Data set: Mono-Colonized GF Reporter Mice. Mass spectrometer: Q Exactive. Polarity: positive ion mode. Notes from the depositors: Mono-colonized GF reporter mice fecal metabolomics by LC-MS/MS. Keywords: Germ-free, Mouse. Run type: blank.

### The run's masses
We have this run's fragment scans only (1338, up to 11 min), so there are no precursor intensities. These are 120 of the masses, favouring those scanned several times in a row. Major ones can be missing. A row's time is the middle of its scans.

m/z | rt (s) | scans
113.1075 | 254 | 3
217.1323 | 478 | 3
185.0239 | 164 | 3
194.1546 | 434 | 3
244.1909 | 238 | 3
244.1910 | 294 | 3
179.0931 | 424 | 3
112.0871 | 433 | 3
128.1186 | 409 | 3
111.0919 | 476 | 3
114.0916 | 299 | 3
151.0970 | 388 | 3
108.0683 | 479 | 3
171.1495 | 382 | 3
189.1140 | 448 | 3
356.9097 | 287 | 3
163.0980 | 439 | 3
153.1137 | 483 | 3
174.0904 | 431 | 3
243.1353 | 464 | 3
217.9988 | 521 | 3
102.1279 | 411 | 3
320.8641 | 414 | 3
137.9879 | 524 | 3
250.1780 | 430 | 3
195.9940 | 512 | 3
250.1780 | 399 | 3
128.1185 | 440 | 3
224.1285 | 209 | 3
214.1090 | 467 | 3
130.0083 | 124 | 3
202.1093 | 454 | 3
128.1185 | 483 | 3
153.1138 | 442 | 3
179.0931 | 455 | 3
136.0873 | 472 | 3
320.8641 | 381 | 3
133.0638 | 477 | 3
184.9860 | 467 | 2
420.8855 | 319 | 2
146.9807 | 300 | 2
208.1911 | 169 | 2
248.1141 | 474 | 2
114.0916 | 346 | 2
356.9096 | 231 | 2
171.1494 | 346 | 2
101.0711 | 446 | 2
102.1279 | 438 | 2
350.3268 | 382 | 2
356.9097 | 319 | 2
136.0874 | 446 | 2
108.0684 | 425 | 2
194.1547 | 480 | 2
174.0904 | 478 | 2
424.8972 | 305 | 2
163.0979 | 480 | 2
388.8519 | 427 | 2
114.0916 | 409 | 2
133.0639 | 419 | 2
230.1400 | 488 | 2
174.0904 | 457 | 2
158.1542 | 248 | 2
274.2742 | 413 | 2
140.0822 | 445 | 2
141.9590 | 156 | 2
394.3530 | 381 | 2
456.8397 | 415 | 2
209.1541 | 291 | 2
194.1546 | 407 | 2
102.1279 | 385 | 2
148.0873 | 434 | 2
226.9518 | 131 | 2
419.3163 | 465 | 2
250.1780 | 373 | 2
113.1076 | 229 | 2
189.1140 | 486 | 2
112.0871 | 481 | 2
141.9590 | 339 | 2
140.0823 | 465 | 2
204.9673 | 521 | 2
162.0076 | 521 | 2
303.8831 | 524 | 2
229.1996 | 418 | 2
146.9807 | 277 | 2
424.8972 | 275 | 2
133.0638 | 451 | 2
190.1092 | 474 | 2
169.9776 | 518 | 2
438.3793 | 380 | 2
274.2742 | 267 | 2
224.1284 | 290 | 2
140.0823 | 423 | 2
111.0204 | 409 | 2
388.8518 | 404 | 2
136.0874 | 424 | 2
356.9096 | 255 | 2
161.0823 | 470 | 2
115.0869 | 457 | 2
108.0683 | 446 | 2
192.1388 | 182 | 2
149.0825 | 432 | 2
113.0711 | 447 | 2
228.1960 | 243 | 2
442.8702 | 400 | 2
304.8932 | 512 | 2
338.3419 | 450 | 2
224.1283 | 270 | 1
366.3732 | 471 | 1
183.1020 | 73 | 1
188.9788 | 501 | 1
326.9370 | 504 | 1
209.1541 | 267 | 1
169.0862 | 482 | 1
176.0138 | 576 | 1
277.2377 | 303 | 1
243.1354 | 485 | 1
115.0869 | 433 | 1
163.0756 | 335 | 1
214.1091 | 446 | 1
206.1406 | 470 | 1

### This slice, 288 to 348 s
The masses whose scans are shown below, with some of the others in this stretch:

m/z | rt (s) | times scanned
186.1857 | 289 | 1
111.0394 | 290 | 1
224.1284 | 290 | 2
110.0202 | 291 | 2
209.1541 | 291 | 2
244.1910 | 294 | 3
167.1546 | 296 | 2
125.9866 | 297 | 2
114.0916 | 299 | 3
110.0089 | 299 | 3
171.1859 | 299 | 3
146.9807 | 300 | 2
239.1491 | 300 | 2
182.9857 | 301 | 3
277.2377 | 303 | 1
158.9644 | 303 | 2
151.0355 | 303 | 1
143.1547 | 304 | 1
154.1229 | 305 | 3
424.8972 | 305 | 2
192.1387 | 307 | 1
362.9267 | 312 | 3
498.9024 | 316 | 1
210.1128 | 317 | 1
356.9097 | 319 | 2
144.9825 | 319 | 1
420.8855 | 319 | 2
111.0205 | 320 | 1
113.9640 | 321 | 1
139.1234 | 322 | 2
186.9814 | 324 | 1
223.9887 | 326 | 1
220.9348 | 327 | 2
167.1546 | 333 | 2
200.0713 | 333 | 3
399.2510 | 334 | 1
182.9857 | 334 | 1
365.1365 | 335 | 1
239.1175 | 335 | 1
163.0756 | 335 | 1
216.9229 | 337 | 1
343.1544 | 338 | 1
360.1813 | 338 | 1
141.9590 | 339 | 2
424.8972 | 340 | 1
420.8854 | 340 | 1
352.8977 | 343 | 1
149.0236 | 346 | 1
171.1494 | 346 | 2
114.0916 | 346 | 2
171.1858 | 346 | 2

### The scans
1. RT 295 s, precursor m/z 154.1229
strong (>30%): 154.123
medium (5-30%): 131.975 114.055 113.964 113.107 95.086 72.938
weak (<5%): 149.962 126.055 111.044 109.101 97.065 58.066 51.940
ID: Tentative composition C9H16NO+.

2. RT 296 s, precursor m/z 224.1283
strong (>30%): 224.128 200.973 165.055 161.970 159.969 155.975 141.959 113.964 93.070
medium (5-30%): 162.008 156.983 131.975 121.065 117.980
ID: Tentative composition C12H18NO3+. The call may need more than this one scan. Much of the strong signal is not assigned to this ion.

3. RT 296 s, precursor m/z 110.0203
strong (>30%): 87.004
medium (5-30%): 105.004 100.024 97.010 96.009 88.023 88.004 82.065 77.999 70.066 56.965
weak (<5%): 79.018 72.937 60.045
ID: Likely inorganic or metal-containing ion. Estimated probability 0.91.

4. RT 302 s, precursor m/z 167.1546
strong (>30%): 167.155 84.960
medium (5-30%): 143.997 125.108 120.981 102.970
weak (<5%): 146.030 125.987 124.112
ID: Tentative composition C10H19N2+. The call may need more than this one scan. Much of the strong signal is not assigned to this ion.

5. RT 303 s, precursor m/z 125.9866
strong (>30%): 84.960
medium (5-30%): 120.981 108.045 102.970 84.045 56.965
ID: Probably not a sample metabolite as such: calcium adduct ion, CaC3H4NO2+. Estimated probability 0.65.

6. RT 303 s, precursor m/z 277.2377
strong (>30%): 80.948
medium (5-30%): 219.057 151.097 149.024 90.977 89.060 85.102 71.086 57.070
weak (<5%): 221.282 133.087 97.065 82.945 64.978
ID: Composition C15H33O4+; not identified further. Much of the strong signal is not assigned to this ion.

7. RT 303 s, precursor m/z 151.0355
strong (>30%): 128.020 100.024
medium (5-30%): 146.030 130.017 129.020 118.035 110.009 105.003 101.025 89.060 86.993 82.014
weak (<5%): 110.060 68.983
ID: Probably not a sample metabolite as such: magnesium adduct ion, MgC5H7N2O2+. Estimated probability 0.79.

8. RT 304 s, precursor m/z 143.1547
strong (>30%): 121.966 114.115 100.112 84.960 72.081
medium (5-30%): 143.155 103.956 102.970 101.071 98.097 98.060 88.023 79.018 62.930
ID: C8H19N2+; most likely C8H18N2 as [M+H]+. No structure assigned. Estimated probability 0.81.
Fragment ions: 143.155: C8H19N2+ (precursor) | 100.112: C6H14N+ loss of C2H5N | 98.097: C6H12N+ loss of C2H7N | 72.081: C4H10N+ loss of C4H9N

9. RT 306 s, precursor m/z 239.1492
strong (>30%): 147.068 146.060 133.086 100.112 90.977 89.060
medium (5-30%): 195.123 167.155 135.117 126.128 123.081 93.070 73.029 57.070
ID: Likely pentaethylene glycol, OCCOCCOCCOCCOCCO (C10H22O6, [M+H]+).

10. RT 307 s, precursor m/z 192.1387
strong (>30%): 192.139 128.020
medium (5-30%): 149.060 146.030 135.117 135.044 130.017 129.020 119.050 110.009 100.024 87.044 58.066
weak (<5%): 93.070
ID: Tentative composition C12H18NO+. Much of the strong signal is not assigned to this ion.

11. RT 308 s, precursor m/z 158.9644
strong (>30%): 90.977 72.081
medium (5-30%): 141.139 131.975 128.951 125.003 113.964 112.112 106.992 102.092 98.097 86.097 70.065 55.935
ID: No annotation.

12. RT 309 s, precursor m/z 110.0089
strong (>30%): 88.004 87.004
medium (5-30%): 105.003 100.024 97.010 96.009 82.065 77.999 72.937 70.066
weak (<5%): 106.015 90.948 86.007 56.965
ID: Probably not a sample metabolite as such: magnesium adduct ion, MgC3H4NO2+. Estimated probability 0.94.

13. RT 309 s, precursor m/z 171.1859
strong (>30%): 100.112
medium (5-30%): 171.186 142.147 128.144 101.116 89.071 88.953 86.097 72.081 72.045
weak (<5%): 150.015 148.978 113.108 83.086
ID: C10H23N2+; most likely C10H22N2 as [M+H]+. No structure assigned. Estimated probability 0.88.
Fragment ions: 171.186: C10H23N2+ (precursor) | 128.144: C8H18N+ loss of C2H5N | 113.108: C6H13N2+ loss of C4H10 | 100.112: C6H14N+ loss of C4H9N | 86.097: C5H12N+ loss of C5H11N | 72.081: C4H10N+ loss of C6H13N
Chance of each structure for C10H22N2 [M+H]+: N,N,N',N'-tetraethylethene-1,2-diamine, CCN(C=CN(CC)CC)CC (0.17) | none of these (0.83)

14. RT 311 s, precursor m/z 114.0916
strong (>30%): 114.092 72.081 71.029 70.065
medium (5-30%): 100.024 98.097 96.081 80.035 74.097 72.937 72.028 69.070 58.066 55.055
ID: C6H12NO+; most likely C6H11NO as [M+H]+. No structure assigned. Estimated probability 0.72.
Fragment ions: 114.092: C6H12NO+ (precursor) | 96.081: C6H10N+ loss of H2O | 72.081: C4H10N+ loss of C2H2O | 70.065: C4H8N+ loss of C2H4O | 69.070: C5H9+ loss of CH3NO | 58.066: C3H8N+ loss of C3H4O | 55.055: C4H7+ loss of C2H5NO

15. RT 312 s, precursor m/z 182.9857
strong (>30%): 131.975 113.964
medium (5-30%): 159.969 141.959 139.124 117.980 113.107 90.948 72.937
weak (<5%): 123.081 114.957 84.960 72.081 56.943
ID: Likely inorganic or metal-containing ion. Estimated probability 0.80.

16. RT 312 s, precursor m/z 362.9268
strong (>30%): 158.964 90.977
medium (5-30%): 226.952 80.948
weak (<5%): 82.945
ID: Likely salt cluster ion. Estimated probability 0.94.

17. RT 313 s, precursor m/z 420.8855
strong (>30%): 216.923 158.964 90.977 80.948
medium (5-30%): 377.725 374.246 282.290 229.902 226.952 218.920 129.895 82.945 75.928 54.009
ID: Likely inorganic or metal-containing ion. Estimated probability 0.80.

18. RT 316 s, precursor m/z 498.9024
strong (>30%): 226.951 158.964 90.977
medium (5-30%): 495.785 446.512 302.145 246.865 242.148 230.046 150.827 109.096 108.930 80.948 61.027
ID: Likely salt cluster ion. Estimated probability 0.96.

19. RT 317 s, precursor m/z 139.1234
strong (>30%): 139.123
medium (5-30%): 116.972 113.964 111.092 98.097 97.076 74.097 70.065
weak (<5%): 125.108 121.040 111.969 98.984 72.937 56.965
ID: Tentative composition C8H15N2+. The call may need more than this one scan. Estimated probability 0.73.
Fragment ions: 139.123: C8H15N2+ (precursor) | 125.108: C7H13N2+ loss of CH2 | 111.092: C6H11N2+ loss of C2H4 | 98.097: C6H12N+ loss of C2H3N | 97.076: C5H9N2+ loss of C3H6 | 74.097: C4H12N+ loss of C4H3N | 70.065: C4H8N+ loss of C4H7N

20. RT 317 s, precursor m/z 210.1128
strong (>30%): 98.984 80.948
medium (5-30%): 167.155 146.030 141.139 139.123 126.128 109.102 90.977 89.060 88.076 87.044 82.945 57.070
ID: Tentative composition C11H16NO3+. Much of the strong signal is not assigned to this ion.

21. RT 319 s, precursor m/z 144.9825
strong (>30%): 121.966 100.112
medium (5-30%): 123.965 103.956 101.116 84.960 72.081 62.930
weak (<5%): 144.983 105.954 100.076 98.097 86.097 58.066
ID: Likely inorganic or metal-containing ion. Estimated probability 0.80.

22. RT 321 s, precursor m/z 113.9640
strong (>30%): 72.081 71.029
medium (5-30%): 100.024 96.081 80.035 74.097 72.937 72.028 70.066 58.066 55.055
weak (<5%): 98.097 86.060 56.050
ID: Unknown.

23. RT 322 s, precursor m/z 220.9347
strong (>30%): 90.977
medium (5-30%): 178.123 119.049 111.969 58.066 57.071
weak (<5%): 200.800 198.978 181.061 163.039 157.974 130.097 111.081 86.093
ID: Likely inorganic or metal-containing ion. A better scan would help confirm this. Estimated probability 0.78.

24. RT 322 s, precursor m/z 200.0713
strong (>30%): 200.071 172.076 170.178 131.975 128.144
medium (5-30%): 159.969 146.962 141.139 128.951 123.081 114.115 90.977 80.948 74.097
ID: Tentative composition C12H10NO2+. The call may need more than this one scan. Much of the strong signal is not assigned to this ion.

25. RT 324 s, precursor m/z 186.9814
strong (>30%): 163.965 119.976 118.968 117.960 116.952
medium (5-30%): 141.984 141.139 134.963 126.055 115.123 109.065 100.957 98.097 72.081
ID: Likely inorganic or metal-containing ion. Estimated probability 0.80.

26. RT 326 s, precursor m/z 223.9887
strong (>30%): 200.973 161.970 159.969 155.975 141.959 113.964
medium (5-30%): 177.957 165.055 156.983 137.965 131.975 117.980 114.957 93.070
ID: Likely inorganic or metal-containing ion. Estimated probability 0.80.

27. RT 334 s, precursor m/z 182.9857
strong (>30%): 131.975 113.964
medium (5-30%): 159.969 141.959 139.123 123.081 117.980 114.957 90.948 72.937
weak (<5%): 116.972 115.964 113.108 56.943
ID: Likely inorganic or metal-containing ion. Estimated probability 0.80.

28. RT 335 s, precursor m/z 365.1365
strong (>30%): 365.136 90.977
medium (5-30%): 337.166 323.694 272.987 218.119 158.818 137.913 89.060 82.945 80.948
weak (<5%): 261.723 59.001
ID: Tentative composition C20H22NaO5+. A better scan would help confirm this.

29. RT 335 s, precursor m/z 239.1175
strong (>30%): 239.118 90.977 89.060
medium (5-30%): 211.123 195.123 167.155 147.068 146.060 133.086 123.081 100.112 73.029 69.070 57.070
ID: Tentative composition C15H15N2O+. The call may need more than this one scan.

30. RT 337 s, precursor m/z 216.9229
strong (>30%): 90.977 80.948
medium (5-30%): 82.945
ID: Probably not a sample metabolite as such: salt cluster ion, C2O2ClF3Na3+. Estimated probability 0.97.

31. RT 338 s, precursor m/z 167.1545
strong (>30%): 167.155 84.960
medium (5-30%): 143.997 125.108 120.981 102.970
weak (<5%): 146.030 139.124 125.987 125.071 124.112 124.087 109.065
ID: Tentative composition C10H19N2+. The call may need more than this one scan. Much of the strong signal is not assigned to this ion.

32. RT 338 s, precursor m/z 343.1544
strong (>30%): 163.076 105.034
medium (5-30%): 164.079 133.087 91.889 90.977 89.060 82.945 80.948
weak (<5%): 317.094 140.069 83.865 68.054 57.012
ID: [M+H]+ of C20H22O5; a weak lead is Di(propylene glycol) dibenzoate, CC(COCC(C)OC(=O)c1ccccc1)OC(=O)c1ccccc1 or something close to it. Estimated probability 0.68. Likely class: Benzene and substituted derivatives. A better scan would help confirm this.
Fragment ions: 163.076: C10H11O2+ loss of C10H12O3 | 105.034: C7H5O+
Chance of each structure for C20H22O5 [M+H]+: Di(propylene glycol) dibenzoate, CC(COCC(C)OC(=O)c1ccccc1)OC(=O)c1ccccc1 (0.39) | 2-(2-benzoyloxypropoxy)propyl benzoate, CC(COC(=O)c1ccccc1)OCC(C)OC(=O)c1ccccc1 (0.16) | 3-(3-benzoyloxypropoxy)propyl benzoate, O=C(OCCCOCCCOC(=O)c1ccccc1)c1ccccc1 (0.11) | 2-(1-benzoyloxypropan-2-yloxy)propyl benzoate, CC(COC(=O)c1ccccc1)OC(C)COC(=O)c1ccccc1 (0.05) | 1-(1-benzoyloxypropoxy)propyl benzoate, CCC(OC(=O)c1ccccc1)OC(CC)OC(=O)c1ccccc1 (0.04) | none of these (0.25)

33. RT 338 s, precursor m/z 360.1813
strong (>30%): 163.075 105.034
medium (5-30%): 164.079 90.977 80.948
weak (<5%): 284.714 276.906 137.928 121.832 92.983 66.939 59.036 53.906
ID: Elutes with scan 32, and together they fit one molecule, C20H22O5, as [M+H]+ there and [M+NH4]+ here. Tentatively Di(propylene glycol) dibenzoate, CC(COCC(C)OC(=O)c1ccccc1)OC(=O)c1ccccc1 (C20H22O5, [M+NH4]+). Estimated probability 0.62. Likely class: Benzene and substituted derivatives.
Fragment ions: 163.075: C10H11O2+ loss of C10H15NO3 | 105.034: C7H5O+
Chance of each structure for C20H22O5 [M+NH4]+: Di(propylene glycol) dibenzoate, CC(COCC(C)OC(=O)c1ccccc1)OC(=O)c1ccccc1 (0.62) | 2-(2-benzoyloxypropoxy)propyl benzoate, CC(COC(=O)c1ccccc1)OCC(C)OC(=O)c1ccccc1 (0.14) | 2-(1-benzoyloxypropan-2-yloxy)propyl benzoate, CC(COC(=O)c1ccccc1)OC(C)COC(=O)c1ccccc1 (0.06) | 3-(3-benzoyloxypropoxy)propyl benzoate, O=C(OCCCOCCCOC(=O)c1ccccc1)c1ccccc1 (0.04) | none of these (0.14)

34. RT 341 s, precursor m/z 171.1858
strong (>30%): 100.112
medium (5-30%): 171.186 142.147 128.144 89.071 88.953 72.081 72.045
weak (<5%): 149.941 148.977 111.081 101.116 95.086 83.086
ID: C10H23N2+; most likely C10H22N2 as [M+H]+. No structure assigned. Estimated probability 0.88.
Fragment ions: 171.186: C10H23N2+ (precursor) | 128.144: C8H18N+ loss of C2H5N | 100.112: C6H14N+ loss of C4H9N | 83.086: C6H11+ loss of C4H12N2 | 72.081: C4H10N+ loss of C6H13N

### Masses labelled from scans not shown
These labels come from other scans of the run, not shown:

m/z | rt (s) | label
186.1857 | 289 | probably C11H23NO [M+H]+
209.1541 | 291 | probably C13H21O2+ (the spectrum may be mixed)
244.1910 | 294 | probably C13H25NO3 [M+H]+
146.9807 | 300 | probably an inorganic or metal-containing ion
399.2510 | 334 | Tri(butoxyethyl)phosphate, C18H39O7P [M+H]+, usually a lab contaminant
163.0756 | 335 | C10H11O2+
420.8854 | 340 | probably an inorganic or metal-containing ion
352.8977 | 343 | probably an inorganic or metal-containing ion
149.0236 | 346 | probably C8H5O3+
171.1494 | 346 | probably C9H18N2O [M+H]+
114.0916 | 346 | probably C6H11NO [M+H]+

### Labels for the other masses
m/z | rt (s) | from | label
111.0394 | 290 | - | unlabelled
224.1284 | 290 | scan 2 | tentatively C12H18NO3+ (the spectrum may be mixed)
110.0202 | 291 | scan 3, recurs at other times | probably an inorganic or metal-containing ion (perhaps background, or a peak's tail)
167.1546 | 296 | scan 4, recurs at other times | tentatively C10H19N2+ (the spectrum may be mixed) (perhaps background, or a peak's tail)
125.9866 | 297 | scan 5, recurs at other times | probably a calcium adduct ion (perhaps background, or a peak's tail)
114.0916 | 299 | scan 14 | probably C6H11NO [M+H]+
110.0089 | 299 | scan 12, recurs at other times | probably a magnesium adduct ion (perhaps background, or a peak's tail)
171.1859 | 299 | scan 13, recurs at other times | probably C10H22N2 [M+H]+ (perhaps background, or a peak's tail)
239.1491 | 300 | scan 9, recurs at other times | likely pentaethylene glycol, C10H22O6 [M+H]+, usually a lab contaminant (perhaps background, or a peak's tail)
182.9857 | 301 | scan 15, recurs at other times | probably an inorganic or metal-containing ion (perhaps background, or a peak's tail)
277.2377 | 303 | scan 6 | probably C15H33O4+ (the spectrum may be mixed)
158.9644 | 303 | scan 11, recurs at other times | unlabelled (perhaps background, or a peak's tail)
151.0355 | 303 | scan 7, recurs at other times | probably a magnesium adduct ion (perhaps background, or a peak's tail)
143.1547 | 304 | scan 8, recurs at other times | probably C8H18N2 [M+H]+ (perhaps background, or a peak's tail)
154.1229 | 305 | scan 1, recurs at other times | tentatively C9H16NO+ (perhaps background, or a peak's tail)
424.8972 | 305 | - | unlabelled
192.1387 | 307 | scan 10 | tentatively C12H18NO+ (the spectrum may be mixed)
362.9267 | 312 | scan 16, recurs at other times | probably a salt cluster ion (perhaps background, or a peak's tail)
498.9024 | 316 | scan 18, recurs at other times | probably a salt cluster ion (perhaps background, or a peak's tail)
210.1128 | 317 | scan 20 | tentatively C11H16NO3+ (the spectrum may be mixed)
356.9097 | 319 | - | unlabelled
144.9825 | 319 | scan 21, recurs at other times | probably an inorganic or metal-containing ion (perhaps background, or a peak's tail)
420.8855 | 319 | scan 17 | probably an inorganic or metal-containing ion
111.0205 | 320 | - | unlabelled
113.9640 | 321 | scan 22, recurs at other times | unlabelled (perhaps background, or a peak's tail)
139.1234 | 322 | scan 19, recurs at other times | tentatively C8H15N2+ (perhaps background, or a peak's tail)
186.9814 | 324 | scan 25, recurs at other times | probably an inorganic or metal-containing ion (perhaps background, or a peak's tail)
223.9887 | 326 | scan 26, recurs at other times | probably an inorganic or metal-containing ion (perhaps background, or a peak's tail)
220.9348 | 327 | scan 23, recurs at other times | probably an inorganic or metal-containing ion (perhaps background, or a peak's tail)
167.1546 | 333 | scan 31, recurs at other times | tentatively C10H19N2+ (the spectrum may be mixed) (perhaps background, or a peak's tail)
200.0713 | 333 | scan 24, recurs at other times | tentatively C12H10NO2+ (the spectrum may be mixed) (perhaps background, or a peak's tail)
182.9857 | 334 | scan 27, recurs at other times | probably an inorganic or metal-containing ion (perhaps background, or a peak's tail)
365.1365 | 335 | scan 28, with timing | probably [M+Na]+ of the molecule that gives 343.1544 (tentatively Di(propylene glycol) dibenzoate or an isomer), usually a lab contaminant
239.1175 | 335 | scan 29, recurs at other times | tentatively C15H15N2O+ (perhaps background, or a peak's tail)
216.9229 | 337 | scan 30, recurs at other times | probably a salt cluster ion (perhaps background, or a peak's tail)
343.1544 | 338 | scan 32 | tentatively Di(propylene glycol) dibenzoate or an isomer, C20H22O5 [M+H]+, usually a lab contaminant
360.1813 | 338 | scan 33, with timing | probably [M+NH4]+ of the molecule that gives 343.1544 (tentatively Di(propylene glycol) dibenzoate or an isomer), usually a lab contaminant
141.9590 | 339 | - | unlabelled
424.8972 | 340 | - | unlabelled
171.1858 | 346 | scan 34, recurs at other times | probably C10H22N2 [M+H]+ (perhaps background, or a peak's tail)

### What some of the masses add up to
- At 338 s, 3 masses probably come from one molecule, tentatively Di(propylene glycol) dibenzoate or an isomer (C20H22O5), usually a lab contaminant: 343.1544 [M+H]+, 365.1365 [M+Na]+ and 360.1813 [M+NH4]+.